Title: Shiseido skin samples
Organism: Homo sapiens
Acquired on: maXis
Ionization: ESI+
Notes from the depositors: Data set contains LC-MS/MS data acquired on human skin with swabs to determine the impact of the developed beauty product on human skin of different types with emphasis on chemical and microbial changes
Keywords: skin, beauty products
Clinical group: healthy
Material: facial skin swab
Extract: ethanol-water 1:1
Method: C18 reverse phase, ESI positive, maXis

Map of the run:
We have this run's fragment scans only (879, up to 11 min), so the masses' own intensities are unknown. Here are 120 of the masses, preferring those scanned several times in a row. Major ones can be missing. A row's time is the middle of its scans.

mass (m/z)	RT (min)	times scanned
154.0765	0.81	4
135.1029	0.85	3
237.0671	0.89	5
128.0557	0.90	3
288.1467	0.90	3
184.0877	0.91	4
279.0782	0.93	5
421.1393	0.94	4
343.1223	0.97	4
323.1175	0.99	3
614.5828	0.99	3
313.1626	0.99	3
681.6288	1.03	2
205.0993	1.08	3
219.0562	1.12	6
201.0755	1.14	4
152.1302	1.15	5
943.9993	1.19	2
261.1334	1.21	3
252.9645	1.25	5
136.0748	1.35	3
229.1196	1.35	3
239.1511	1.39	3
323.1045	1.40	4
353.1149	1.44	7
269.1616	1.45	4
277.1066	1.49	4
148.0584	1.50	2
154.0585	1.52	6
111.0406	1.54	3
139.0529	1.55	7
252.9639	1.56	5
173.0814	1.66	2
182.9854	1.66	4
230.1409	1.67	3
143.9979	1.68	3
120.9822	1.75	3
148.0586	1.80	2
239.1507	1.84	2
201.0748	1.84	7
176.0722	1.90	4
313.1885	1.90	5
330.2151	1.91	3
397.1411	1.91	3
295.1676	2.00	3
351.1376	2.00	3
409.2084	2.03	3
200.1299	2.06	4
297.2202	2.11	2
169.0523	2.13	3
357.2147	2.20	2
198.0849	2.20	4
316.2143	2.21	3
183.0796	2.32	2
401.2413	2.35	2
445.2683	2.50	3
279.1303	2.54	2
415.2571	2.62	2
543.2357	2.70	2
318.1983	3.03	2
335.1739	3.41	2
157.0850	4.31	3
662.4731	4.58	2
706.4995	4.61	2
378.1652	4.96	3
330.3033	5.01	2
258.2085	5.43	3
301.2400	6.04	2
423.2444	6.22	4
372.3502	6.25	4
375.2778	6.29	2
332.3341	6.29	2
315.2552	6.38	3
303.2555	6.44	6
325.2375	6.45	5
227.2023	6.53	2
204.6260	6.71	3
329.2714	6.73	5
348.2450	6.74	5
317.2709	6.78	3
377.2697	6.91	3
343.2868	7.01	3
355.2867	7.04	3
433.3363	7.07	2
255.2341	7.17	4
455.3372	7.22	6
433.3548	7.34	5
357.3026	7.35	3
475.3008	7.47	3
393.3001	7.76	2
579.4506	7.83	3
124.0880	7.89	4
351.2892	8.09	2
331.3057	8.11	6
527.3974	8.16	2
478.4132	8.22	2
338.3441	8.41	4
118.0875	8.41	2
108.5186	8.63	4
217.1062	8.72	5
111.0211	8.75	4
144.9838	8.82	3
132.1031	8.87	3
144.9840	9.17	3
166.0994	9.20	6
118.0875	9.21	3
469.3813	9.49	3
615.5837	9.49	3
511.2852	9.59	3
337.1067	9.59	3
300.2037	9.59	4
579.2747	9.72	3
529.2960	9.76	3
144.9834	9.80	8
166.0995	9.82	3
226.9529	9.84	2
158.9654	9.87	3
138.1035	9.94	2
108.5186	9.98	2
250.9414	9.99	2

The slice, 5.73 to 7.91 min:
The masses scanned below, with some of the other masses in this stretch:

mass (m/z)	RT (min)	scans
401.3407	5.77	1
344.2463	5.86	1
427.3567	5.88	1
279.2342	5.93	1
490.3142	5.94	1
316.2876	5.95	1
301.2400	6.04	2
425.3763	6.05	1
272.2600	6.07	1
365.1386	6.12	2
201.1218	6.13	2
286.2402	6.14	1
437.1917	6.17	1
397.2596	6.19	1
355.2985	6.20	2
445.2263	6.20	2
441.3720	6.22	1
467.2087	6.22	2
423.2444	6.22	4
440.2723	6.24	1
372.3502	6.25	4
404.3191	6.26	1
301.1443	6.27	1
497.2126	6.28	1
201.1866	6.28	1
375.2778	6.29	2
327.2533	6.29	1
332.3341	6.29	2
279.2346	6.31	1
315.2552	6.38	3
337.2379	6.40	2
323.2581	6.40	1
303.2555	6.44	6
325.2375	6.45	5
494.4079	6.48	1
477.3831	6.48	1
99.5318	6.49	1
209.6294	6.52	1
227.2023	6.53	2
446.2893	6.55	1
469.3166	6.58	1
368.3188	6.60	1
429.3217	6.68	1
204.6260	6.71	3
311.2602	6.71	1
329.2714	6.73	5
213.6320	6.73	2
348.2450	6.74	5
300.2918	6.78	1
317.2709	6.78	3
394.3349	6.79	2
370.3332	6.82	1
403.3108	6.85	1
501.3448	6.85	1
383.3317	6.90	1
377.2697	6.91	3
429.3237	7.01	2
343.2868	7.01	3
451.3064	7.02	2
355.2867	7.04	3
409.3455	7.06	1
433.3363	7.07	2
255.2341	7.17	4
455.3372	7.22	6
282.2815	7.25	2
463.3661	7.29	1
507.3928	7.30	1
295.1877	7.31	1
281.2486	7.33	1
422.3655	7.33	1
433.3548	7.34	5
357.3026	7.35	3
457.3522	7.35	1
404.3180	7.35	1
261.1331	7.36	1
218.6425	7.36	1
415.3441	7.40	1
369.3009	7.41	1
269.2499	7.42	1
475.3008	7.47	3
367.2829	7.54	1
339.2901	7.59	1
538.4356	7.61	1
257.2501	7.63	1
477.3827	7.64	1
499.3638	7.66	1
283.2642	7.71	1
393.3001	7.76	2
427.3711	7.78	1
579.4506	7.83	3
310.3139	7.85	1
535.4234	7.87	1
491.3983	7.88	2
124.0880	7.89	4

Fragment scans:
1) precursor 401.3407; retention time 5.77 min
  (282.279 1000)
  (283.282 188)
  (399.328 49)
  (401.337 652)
Tentatively CCCCCCCCCCCCCCCC(=O)NCCN(CCO)CC(=O)O or a related isomer (C22H44N2O4, [M+H]+). A better scan would help confirm this. Estimated probability 0.53.
Annotated peaks:
- m/z 282.279 C18H36NO+
- m/z 401.337 C22H45N2O4+ (precursor)

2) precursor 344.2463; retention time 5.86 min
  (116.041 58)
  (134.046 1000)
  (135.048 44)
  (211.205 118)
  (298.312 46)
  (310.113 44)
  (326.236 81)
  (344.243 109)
Best ion formula, uncertain: C18H34NO5+. A better scan would help confirm this. Estimated probability 0.72.
Chance of each structure for C18H33NO5 [M+H]+:
- N-Myristoyl Aspartic acid, CCCCCCCCCCCCCC(=O)NC(CC(=O)O)C(=O)O: 0.34
- other: 0.66
Annotated peaks:
- m/z 134.046 C4H8NO4+
- m/z 211.205 C14H27O+
- m/z 326.236 C18H32NO4+
- m/z 344.243 C18H34NO5+ (precursor)

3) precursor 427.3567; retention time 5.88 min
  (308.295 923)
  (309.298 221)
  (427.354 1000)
Tentatively CCCCCCCCC=CCCCCCCCC(=O)NCCN(CCO)CC(=O)O or a related isomer (C24H46N2O4, [M+H]+). Estimated probability 0.68.
Annotated peaks:
- m/z 308.295 C20H38NO+
- m/z 427.354 C24H47N2O4+ (precursor)

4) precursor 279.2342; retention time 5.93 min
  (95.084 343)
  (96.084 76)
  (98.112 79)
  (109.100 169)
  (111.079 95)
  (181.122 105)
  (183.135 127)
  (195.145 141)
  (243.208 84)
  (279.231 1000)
Best ion formula, uncertain: C18H31O2+.

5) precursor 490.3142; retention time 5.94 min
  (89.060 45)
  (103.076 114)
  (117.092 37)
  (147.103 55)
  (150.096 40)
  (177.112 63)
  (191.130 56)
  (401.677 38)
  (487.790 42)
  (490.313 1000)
By mass alone: 89.060 C4H9O2+.

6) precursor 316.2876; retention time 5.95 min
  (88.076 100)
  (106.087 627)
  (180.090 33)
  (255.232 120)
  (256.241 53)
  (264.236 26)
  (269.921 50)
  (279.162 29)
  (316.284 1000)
Best ion formula, uncertain: C18H38NO3+. A better scan would help confirm this. Estimated probability 0.72.
Chance of each structure for C18H37NO3 [M+H]+:
- N,N-bis(2-hydroxyethyl)tetradecanamide, CCCCCCCCCCCCCC(=O)N(CCO)CCO: 0.22
- other: 0.78
Annotated peaks:
- m/z 88.076 C4H10NO+
- m/z 106.087 C4H12NO2+
- m/z 255.232 C16H31O2+
- m/z 316.284 C18H38NO3+ (precursor)

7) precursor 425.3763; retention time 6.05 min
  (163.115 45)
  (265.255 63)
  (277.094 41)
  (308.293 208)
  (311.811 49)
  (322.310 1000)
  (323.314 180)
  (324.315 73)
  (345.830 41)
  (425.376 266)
Tentatively CCCCCCCCC=CCCCCCCCC(=O)NCCC[N+](C)(C)CC(=O)[O-] or a related isomer (C25H48N2O3, [M+H]+). A better scan would help confirm this. Estimated probability 0.63.
Annotated peaks:
- m/z 265.255 C18H33O+
- m/z 308.293 C20H38NO+
- m/z 322.310 C21H40NO+
- m/z 425.376 C25H49N2O3+ (precursor)

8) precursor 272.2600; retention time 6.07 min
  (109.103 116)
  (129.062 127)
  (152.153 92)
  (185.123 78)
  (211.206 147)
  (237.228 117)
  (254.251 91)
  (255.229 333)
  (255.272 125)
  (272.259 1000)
Best ion formula, uncertain: C16H34NO2+.

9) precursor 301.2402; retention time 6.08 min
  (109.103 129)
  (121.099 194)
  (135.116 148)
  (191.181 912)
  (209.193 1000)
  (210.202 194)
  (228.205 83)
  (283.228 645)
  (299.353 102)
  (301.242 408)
A weak lead: MG 14:1, C17H32O4, [M+H]+. A better scan would help confirm this. Estimated probability 0.54.
Annotated peaks:
- m/z 135.116 C10H15+
- m/z 191.181 C14H23+
- m/z 209.193 C14H25O+
- m/z 283.228 C17H31O3+

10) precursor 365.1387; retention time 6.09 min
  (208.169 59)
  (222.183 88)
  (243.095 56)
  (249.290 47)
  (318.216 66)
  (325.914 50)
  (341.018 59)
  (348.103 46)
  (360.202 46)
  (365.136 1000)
Best ion formula, uncertain: C20H22NaO5+. Another ion of the same compound would help confirm this.

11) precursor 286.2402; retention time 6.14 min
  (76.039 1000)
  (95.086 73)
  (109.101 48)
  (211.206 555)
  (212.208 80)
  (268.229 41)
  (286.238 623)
[M+H]+ of C16H31NO3; probably Gly-C14:0, CCCCCCCCCCCCCC(=O)NCC(=O)O or a near isomer. Estimated probability 0.87.
Annotated peaks:
- m/z 76.039 C2H6NO2+
- m/z 95.086 C7H11+
- m/z 109.101 C8H13+
- m/z 211.206 C14H27O+
- m/z 268.229 C16H30NO2+
- m/z 286.238 C16H32NO3+ (precursor)

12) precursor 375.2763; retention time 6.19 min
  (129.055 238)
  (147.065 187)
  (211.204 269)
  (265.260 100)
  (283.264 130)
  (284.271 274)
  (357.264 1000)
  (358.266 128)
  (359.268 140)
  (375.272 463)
Best ion formula, uncertain: C20H39O6+.
Annotated peaks:
- m/z 129.055 C6H9O3+
- m/z 147.065 C6H11O4+
- m/z 211.204 C14H27O+
- m/z 283.264 C18H35O2+
- m/z 357.264 C20H37O5+
- m/z 375.272 C20H39O6+ (precursor)

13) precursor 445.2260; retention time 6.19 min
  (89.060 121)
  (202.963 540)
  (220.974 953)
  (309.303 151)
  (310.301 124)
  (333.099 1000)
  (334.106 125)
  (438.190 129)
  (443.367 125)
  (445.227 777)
[M+Na]+ of C20H38O7S; best candidate, uncertain: Docusate, CCCCC(CC)COC(=O)CC(C(=O)OCC(CC)CCCC)S(=O)(=O)O. A better scan would help confirm this. Estimated probability 0.60.
Chance of each structure for C20H38O7S [M+Na]+:
- Docusate, CCCCC(CC)COC(=O)CC(C(=O)OCC(CC)CCCC)S(=O)(=O)O: 0.60
- CCC(C)CC(C)(C)OC(=O)CC(C(=O)OC(C)(C)CC(C)CC)S(=O)(=O)O: 0.05
- CCCCCC(C)(C)OC(=O)CC(C(=O)OC(C)(C)CCCCC)S(=O)(=O)O: 0.04
- CCCC(C)C(CC)OC(=O)CC(C(=O)OC(CC)C(C)CCC)S(=O)(=O)O: 0.03
- other: 0.28
Annotated peaks:
- m/z 89.060 C4H9O2+
- m/z 333.099 C12H22NaO7S+
- m/z 445.227 C20H38NaO7S+ (precursor)

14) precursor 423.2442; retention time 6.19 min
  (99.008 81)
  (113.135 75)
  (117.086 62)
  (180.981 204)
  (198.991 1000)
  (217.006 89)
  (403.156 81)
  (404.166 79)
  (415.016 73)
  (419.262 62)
Elutes with scan 13, and together they fit one molecule, C20H38O7S, as [M+Na]+ there and [M+H]+ here. [M+H]+ of C20H38O7S; best candidate, uncertain: Docusate, CCCCC(CC)COC(=O)CC(C(=O)OCC(CC)CCCC)S(=O)(=O)O. Estimated probability 0.56.
Chance of each structure for C20H38O7S [M+H]+:
- Docusate, CCCCC(CC)COC(=O)CC(C(=O)OCC(CC)CCCC)S(=O)(=O)O: 0.56
- other: 0.44
Annotated peaks:
- m/z 99.008 C4H3O3+
- m/z 180.981 C4H5O6S+
- m/z 198.991 C4H7O7S+

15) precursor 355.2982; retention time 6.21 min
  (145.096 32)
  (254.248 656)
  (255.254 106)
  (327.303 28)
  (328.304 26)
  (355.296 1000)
Tentative formulas, best first: C20H39N2O3+, score 0.20.

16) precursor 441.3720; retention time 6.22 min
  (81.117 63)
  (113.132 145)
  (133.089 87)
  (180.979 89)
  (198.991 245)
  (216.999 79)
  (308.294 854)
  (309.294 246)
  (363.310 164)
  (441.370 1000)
By mass alone: 113.132 C8H17+. Tentative formulas, best first: C25H49N2O4+, score 0.10.

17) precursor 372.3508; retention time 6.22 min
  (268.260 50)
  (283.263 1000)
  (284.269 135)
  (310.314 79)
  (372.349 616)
Ion formula C22H46NO3+; adduct and structure open. Estimated probability 0.98.
Annotated peaks:
- m/z 283.263 C18H35O2+
- m/z 310.314 C20H40NO+
- m/z 372.349 C22H46NO3+ (precursor)

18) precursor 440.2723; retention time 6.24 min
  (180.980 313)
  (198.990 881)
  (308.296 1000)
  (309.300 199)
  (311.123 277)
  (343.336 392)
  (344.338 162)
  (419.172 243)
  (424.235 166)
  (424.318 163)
Elutes with scan 13, and the two masses fit one molecule, C20H38O7S, as [M+Na]+ there and [M+NH4]+ here. So this ion is probably C20H42NO7S+.

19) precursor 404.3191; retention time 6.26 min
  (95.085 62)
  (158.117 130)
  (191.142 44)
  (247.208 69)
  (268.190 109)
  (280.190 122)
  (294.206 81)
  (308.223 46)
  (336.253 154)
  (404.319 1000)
Best ion formula, uncertain: C25H42NO3+. A better scan would help confirm this. Estimated probability 0.70.
Chance of each structure for C25H41NO3 [M+H]+:
- CC(C)(C)c1cc(CCCOC(=O)CNC2CCCCC2)cc(C(C)(C)C)c1O: 0.24
- other: 0.76
Annotated peaks:
- m/z 95.085 C7H11+
- m/z 158.117 C8H16NO2+
- m/z 191.142 C13H19O+
- m/z 247.208 C17H27O+
- m/z 268.190 C15H26NO3+
- m/z 280.190 C16H26NO3+
- m/z 294.206 C17H28NO3+
- m/z 308.223 C18H30NO3+
- m/z 336.253 C20H34NO3+
- m/z 404.319 C25H42NO3+ (precursor)

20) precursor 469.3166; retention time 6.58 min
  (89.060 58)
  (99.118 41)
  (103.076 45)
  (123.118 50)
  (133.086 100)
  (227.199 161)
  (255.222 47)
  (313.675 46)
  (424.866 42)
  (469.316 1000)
By mass alone: 123.118 C9H15+, 99.118 C7H15+, 89.060 C4H9O2+.

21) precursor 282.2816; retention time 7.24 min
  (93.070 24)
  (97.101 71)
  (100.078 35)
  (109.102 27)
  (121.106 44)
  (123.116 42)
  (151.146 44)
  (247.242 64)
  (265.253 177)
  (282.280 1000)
Ion formula C18H36NO+; adduct and structure open. Estimated probability 0.97.
Annotated peaks:
- m/z 93.070 C7H9+
- m/z 97.101 C7H13+
- m/z 109.102 C8H13+
- m/z 123.116 C9H15+
- m/z 247.242 C18H31+
- m/z 265.253 C18H33O+
- m/z 282.280 C18H36NO+ (precursor)

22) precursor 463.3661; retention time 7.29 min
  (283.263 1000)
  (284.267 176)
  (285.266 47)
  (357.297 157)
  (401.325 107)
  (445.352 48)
C25H51O7+; most likely C25H50O7 as [M+H]+. No structure assigned. Estimated probability 0.97.
Chance of each structure for C25H50O7 [M+H]+:
- CCCCCCCCCCCCCCCC(=O)OCCOCC(O)COCCOCCO (in silico): 0.14
- CCCCCCCCCCCCCCCC(=O)OCCOCC(COCCO)OCCO (in silico): 0.06
- other: 0.80
Annotated peaks:
- m/z 283.263 C18H35O2+
- m/z 357.297 C21H41O4+
- m/z 401.325 C23H45O5+
- m/z 445.352 C25H49O6+

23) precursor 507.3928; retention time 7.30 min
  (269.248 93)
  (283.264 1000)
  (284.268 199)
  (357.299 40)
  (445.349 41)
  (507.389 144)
Best ion formula, uncertain: C27H55O8+. Estimated probability 0.58.
Chance of each structure for C27H54O8 [M+H]+:
- CCCCCCCCCCCCCCCC(=O)OCCOCC(O)COCCOCCOCCO (in silico): 0.14
- other: 0.86
Annotated peaks:
- m/z 269.248 C17H33O2+
- m/z 283.264 C18H35O2+
- m/z 357.299 C21H41O4+
- m/z 445.349 C25H49O6+
- m/z 507.389 C27H55O8+ (precursor)

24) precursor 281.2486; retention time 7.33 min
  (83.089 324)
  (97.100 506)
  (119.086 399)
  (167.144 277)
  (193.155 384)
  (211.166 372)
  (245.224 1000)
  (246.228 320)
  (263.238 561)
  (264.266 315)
Best ion formula, uncertain: C18H33O2+. Much of the strong signal is not assigned to this ion.

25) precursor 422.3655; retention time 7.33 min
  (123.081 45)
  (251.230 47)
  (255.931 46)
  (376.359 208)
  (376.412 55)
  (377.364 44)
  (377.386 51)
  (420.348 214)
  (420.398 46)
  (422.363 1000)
Best ion formula, uncertain: C26H48NO3+.

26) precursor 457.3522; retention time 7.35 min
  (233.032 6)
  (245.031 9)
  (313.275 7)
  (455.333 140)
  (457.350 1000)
Best ion formula, uncertain: C26H49O6+.

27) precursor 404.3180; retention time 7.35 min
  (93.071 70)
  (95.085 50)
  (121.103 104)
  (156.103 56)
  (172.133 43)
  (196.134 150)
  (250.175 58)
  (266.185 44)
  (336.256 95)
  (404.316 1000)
Level 4: C25H42NO3+.
Annotated peaks:
- m/z 93.071 C7H9+
- m/z 95.085 C7H11+
- m/z 121.103 C9H13+
- m/z 156.103 C8H14NO2+
- m/z 172.133 C9H18NO2+
- m/z 196.134 C11H18NO2+
- m/z 336.256 C20H34NO3+
- m/z 404.316 C25H42NO3+ (precursor)

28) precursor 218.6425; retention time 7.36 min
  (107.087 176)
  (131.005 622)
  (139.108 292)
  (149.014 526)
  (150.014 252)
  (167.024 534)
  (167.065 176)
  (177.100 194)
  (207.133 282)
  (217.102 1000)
Unassigned.

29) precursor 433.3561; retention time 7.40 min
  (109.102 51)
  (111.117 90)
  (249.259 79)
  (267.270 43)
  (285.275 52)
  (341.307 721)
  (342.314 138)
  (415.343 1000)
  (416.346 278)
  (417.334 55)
Tentatively 3-(2,3-Dihydroxypropoxy)-2-hydroxypropyl stearate, CCCCCCCCCCCCCCCCCC(=O)OCC(O)COCC(O)CO or a related isomer (C24H48O6, [M+H]+). Estimated probability 0.52.
Chance of each structure for C24H48O6 [M+H]+:
- 3-(2,3-Dihydroxypropoxy)-2-hydroxypropyl stearate, CCCCCCCCCCCCCCCCCC(=O)OCC(O)COCC(O)CO: 0.34
- CC(C)CCCCCCCCCCCCCCC(=O)OCC(O)COCC(O)CO: 0.11
- [2-(2,3-dihydroxypropoxy)-3-hydroxypropyl] octadecanoate, CCCCCCCCCCCCCCCCCC(=O)OCC(CO)OCC(O)CO: 0.03
- other: 0.52
Annotated peaks:
- m/z 109.102 C8H13+
- m/z 111.117 C8H15+
- m/z 267.270 C18H35O+
- m/z 341.307 C21H41O3+
- m/z 415.343 C24H47O5+

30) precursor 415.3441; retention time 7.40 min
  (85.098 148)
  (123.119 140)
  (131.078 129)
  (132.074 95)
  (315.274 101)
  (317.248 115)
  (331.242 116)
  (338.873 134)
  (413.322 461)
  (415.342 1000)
Best ion formula, uncertain: C24H47O5+. Another ion of the same compound would help confirm this.

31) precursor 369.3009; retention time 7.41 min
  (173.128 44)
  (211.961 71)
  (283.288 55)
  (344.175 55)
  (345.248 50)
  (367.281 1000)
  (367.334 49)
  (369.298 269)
Best ion formula, uncertain: C22H41O4+. A better scan would help confirm this.

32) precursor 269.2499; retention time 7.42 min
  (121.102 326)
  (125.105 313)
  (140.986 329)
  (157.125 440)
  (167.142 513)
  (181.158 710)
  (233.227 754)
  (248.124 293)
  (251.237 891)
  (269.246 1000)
Best ion formula, uncertain: C17H33O2+. Estimated probability 0.66.
Annotated peaks:
- m/z 121.102 C9H13+
- m/z 167.142 C11H19O+
- m/z 181.158 C12H21O+
- m/z 233.227 C17H29+
- m/z 251.237 C17H31O+
- m/z 269.246 C17H33O2+ (precursor)

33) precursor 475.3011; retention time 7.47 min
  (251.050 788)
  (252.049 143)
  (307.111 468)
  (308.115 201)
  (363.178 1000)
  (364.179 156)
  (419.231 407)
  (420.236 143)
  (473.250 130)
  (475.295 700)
C28H44O4P+; most likely C28H43O4P as [M+H]+. No structure assigned.

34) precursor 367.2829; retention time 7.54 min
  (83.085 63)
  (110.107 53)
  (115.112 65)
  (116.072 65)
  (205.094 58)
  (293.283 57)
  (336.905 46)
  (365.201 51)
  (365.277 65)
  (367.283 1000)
Best ion formula, uncertain: C20H40NaO4+. Another ion of the same compound would help confirm this.

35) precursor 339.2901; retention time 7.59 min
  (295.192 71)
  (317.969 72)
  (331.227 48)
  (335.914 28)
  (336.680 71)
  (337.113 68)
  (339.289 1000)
Best ion formula, uncertain: C19H40NaO3+. Another ion of the same compound would help confirm this.

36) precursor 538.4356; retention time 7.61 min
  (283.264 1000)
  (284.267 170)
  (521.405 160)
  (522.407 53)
[M+NH4]+ of C28H56O8; probably CCCCCCCCCCCCCCCC(=O)OCCOCCOCCOCCOCCOCCO or a near isomer. Estimated probability 0.71.
Annotated peaks:
- m/z 283.264 C18H35O2+
- m/z 521.405 C28H57O8+

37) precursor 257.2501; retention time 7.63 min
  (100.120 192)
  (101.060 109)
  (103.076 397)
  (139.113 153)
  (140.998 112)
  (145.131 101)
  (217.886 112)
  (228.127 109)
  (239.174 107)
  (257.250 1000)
Ion formula C16H33O2+; adduct and structure open. A better scan would help confirm this.

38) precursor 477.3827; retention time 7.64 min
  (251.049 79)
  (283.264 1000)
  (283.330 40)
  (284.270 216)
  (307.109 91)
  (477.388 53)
Tentatively CCCCCCCCCCCCCCCC(=O)OCCOCCOCCOCCOCCO or a related isomer (C26H52O7, [M+H]+). Estimated probability 0.63.
Annotated peaks:
- m/z 283.264 C18H35O2+

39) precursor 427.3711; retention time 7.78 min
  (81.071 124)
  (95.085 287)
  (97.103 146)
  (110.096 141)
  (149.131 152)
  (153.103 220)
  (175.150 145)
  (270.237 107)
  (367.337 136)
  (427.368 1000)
By mass alone: 97.103 C7H13+, 81.071 C6H9+. Tentative formulas, best first: C28H47N2O+, score 0.10.

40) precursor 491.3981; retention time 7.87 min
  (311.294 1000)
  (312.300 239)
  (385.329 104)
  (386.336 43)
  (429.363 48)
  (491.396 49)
C27H55O7+; most likely C27H54O7 as [M+H]+. No structure assigned. Estimated probability 0.98. Likely class: Glycerolipids.
Annotated peaks:
- m/z 311.294 C20H39O2+
- m/z 385.329 C23H45O4+
- m/z 491.396 C27H55O7+ (precursor)

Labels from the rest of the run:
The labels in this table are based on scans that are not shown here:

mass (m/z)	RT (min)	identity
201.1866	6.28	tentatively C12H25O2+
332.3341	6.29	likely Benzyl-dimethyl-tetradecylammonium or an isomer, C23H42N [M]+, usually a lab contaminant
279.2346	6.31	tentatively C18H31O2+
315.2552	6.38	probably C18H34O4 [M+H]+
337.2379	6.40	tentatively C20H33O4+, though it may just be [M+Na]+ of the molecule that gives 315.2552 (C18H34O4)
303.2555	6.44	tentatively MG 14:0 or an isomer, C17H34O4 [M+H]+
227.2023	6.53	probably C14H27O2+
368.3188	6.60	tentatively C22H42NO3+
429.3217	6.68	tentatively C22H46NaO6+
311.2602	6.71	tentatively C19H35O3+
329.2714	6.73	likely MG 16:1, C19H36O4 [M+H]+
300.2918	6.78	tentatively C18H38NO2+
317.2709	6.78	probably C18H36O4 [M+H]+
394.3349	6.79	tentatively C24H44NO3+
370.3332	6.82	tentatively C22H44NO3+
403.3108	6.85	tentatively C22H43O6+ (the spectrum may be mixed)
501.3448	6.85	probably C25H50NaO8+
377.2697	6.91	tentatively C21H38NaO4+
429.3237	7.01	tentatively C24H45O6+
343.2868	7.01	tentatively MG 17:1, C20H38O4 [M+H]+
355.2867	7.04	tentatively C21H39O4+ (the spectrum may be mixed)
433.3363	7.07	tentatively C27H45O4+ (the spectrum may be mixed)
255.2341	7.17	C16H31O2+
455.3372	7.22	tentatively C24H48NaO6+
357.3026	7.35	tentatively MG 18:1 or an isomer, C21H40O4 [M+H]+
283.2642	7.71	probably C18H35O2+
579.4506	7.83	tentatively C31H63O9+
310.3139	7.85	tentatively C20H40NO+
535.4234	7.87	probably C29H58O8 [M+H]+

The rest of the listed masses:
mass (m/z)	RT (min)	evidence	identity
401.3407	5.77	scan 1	tentatively CCCCCCCCCCCCCCCC(=O)NCCN(CCO)CC(=O)O or an isomer, C22H44N2O4 [M+H]+, usually a lab contaminant
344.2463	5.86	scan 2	tentatively C18H34NO5+
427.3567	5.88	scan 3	tentatively CCCCCCCCC=CCCCCCCCC(=O)NCCN(CCO)CC(=O)O or an isomer, C24H46N2O4 [M+H]+, usually a lab contaminant
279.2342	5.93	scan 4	tentatively C18H31O2+
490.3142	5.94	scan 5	unknown
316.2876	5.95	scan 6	tentatively C18H38NO3+
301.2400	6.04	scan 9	tentatively MG 14:1, C17H32O4 [M+H]+
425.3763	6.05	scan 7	tentatively CCCCCCCCC=CCCCCCCCC(=O)NCCC[N+](C)(C)CC(=O)[O-] or an isomer, C25H48N2O3 [M+H]+, usually a lab contaminant
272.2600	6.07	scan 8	tentatively C16H34NO2+
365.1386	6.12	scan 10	tentatively C20H22NaO5+
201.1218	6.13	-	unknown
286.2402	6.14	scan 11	likely Gly-C14:0 or an isomer, C16H31NO3 [M+H]+
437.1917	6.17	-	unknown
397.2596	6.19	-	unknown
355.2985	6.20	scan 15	unknown
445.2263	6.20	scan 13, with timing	probably [M+Na]+ of the molecule that gives 423.2444 (tentatively Docusate), usually a lab contaminant
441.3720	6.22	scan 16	unknown
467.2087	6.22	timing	probably [M+2Na-H]+ of the molecule that gives 423.2444 (tentatively Docusate), usually a lab contaminant
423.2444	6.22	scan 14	tentatively Docusate, C20H38O7S [M+H]+, usually a lab contaminant
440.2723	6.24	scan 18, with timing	probably [M+NH4]+ of the molecule that gives 423.2444 (tentatively Docusate), usually a lab contaminant
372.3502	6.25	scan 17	C22H46NO3+
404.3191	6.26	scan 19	tentatively C25H42NO3+
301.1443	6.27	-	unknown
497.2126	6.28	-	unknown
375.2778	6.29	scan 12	tentatively C20H39O6+
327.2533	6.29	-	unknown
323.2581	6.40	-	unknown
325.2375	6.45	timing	probably [M+Na]+ of the molecule that gives 303.2555 (tentatively MG 14:0 or an isomer)
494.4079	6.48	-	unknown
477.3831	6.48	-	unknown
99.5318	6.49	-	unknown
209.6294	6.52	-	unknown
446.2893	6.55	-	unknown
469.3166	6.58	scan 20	unknown
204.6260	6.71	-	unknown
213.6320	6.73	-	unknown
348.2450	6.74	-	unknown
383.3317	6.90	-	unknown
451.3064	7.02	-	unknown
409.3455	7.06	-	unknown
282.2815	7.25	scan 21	C18H36NO+
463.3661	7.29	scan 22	probably C25H50O7 [M+H]+
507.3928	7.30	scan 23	tentatively C27H55O8+
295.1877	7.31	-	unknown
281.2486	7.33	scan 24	tentatively C18H33O2+ (the spectrum may be mixed)
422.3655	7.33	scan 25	tentatively C26H48NO3+
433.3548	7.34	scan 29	tentatively 3-(2,3-Dihydroxypropoxy)-2-hydroxypropyl stearate or an isomer, C24H48O6 [M+H]+, usually a lab contaminant
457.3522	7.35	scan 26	tentatively C26H49O6+
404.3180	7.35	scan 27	C25H42NO3+
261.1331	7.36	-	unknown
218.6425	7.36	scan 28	unknown
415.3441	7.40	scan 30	tentatively C24H47O5+
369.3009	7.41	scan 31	tentatively C22H41O4+
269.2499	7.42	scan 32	tentatively C17H33O2+
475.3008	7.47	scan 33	probably C28H43O4P [M+H]+
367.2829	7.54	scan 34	tentatively C20H40NaO4+
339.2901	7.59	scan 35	tentatively C19H40NaO3+
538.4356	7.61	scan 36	likely CCCCCCCCCCCCCCCC(=O)OCCOCCOCCOCCOCCOCCO or an isomer, C28H56O8 [M+NH4]+, usually a lab contaminant
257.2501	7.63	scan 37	probably C16H33O2+
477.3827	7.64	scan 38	tentatively CCCCCCCCCCCCCCCC(=O)OCCOCCOCCOCCOCCO or an isomer, C26H52O7 [M+H]+, usually a lab contaminant
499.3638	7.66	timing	probably [M+Na]+ of the molecule that gives 477.3827 (tentatively CCCCCCCCCCCCCCCC(=O)OCCOCCOCCOCCOCCO or an isomer), usually a lab contaminant
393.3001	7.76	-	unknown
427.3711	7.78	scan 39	unknown
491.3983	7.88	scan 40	probably C27H54O7 [M+H]+
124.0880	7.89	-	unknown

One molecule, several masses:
- At 6.22 min, 4 masses probably come from one molecule, tentatively Docusate (C20H38O7S), usually a lab contaminant: 423.2444 [M+H]+, 445.2263 [M+Na]+, 440.2723 [M+NH4]+ and 467.2087 [M+2Na-H]+.
- At 6.44 min, 2 masses probably come from one molecule, tentatively MG 14:0 or an isomer (C17H34O4): 303.2555 [M+H]+ and 325.2375 [M+Na]+.
- At 7.64 min, 2 masses probably come from one molecule, tentatively CCCCCCCCCCCCCCCC(=O)OCCOCCOCCOCCOCCO or an isomer (C26H52O7), usually a lab contaminant: 477.3827 [M+H]+ and 499.3638 [M+Na]+.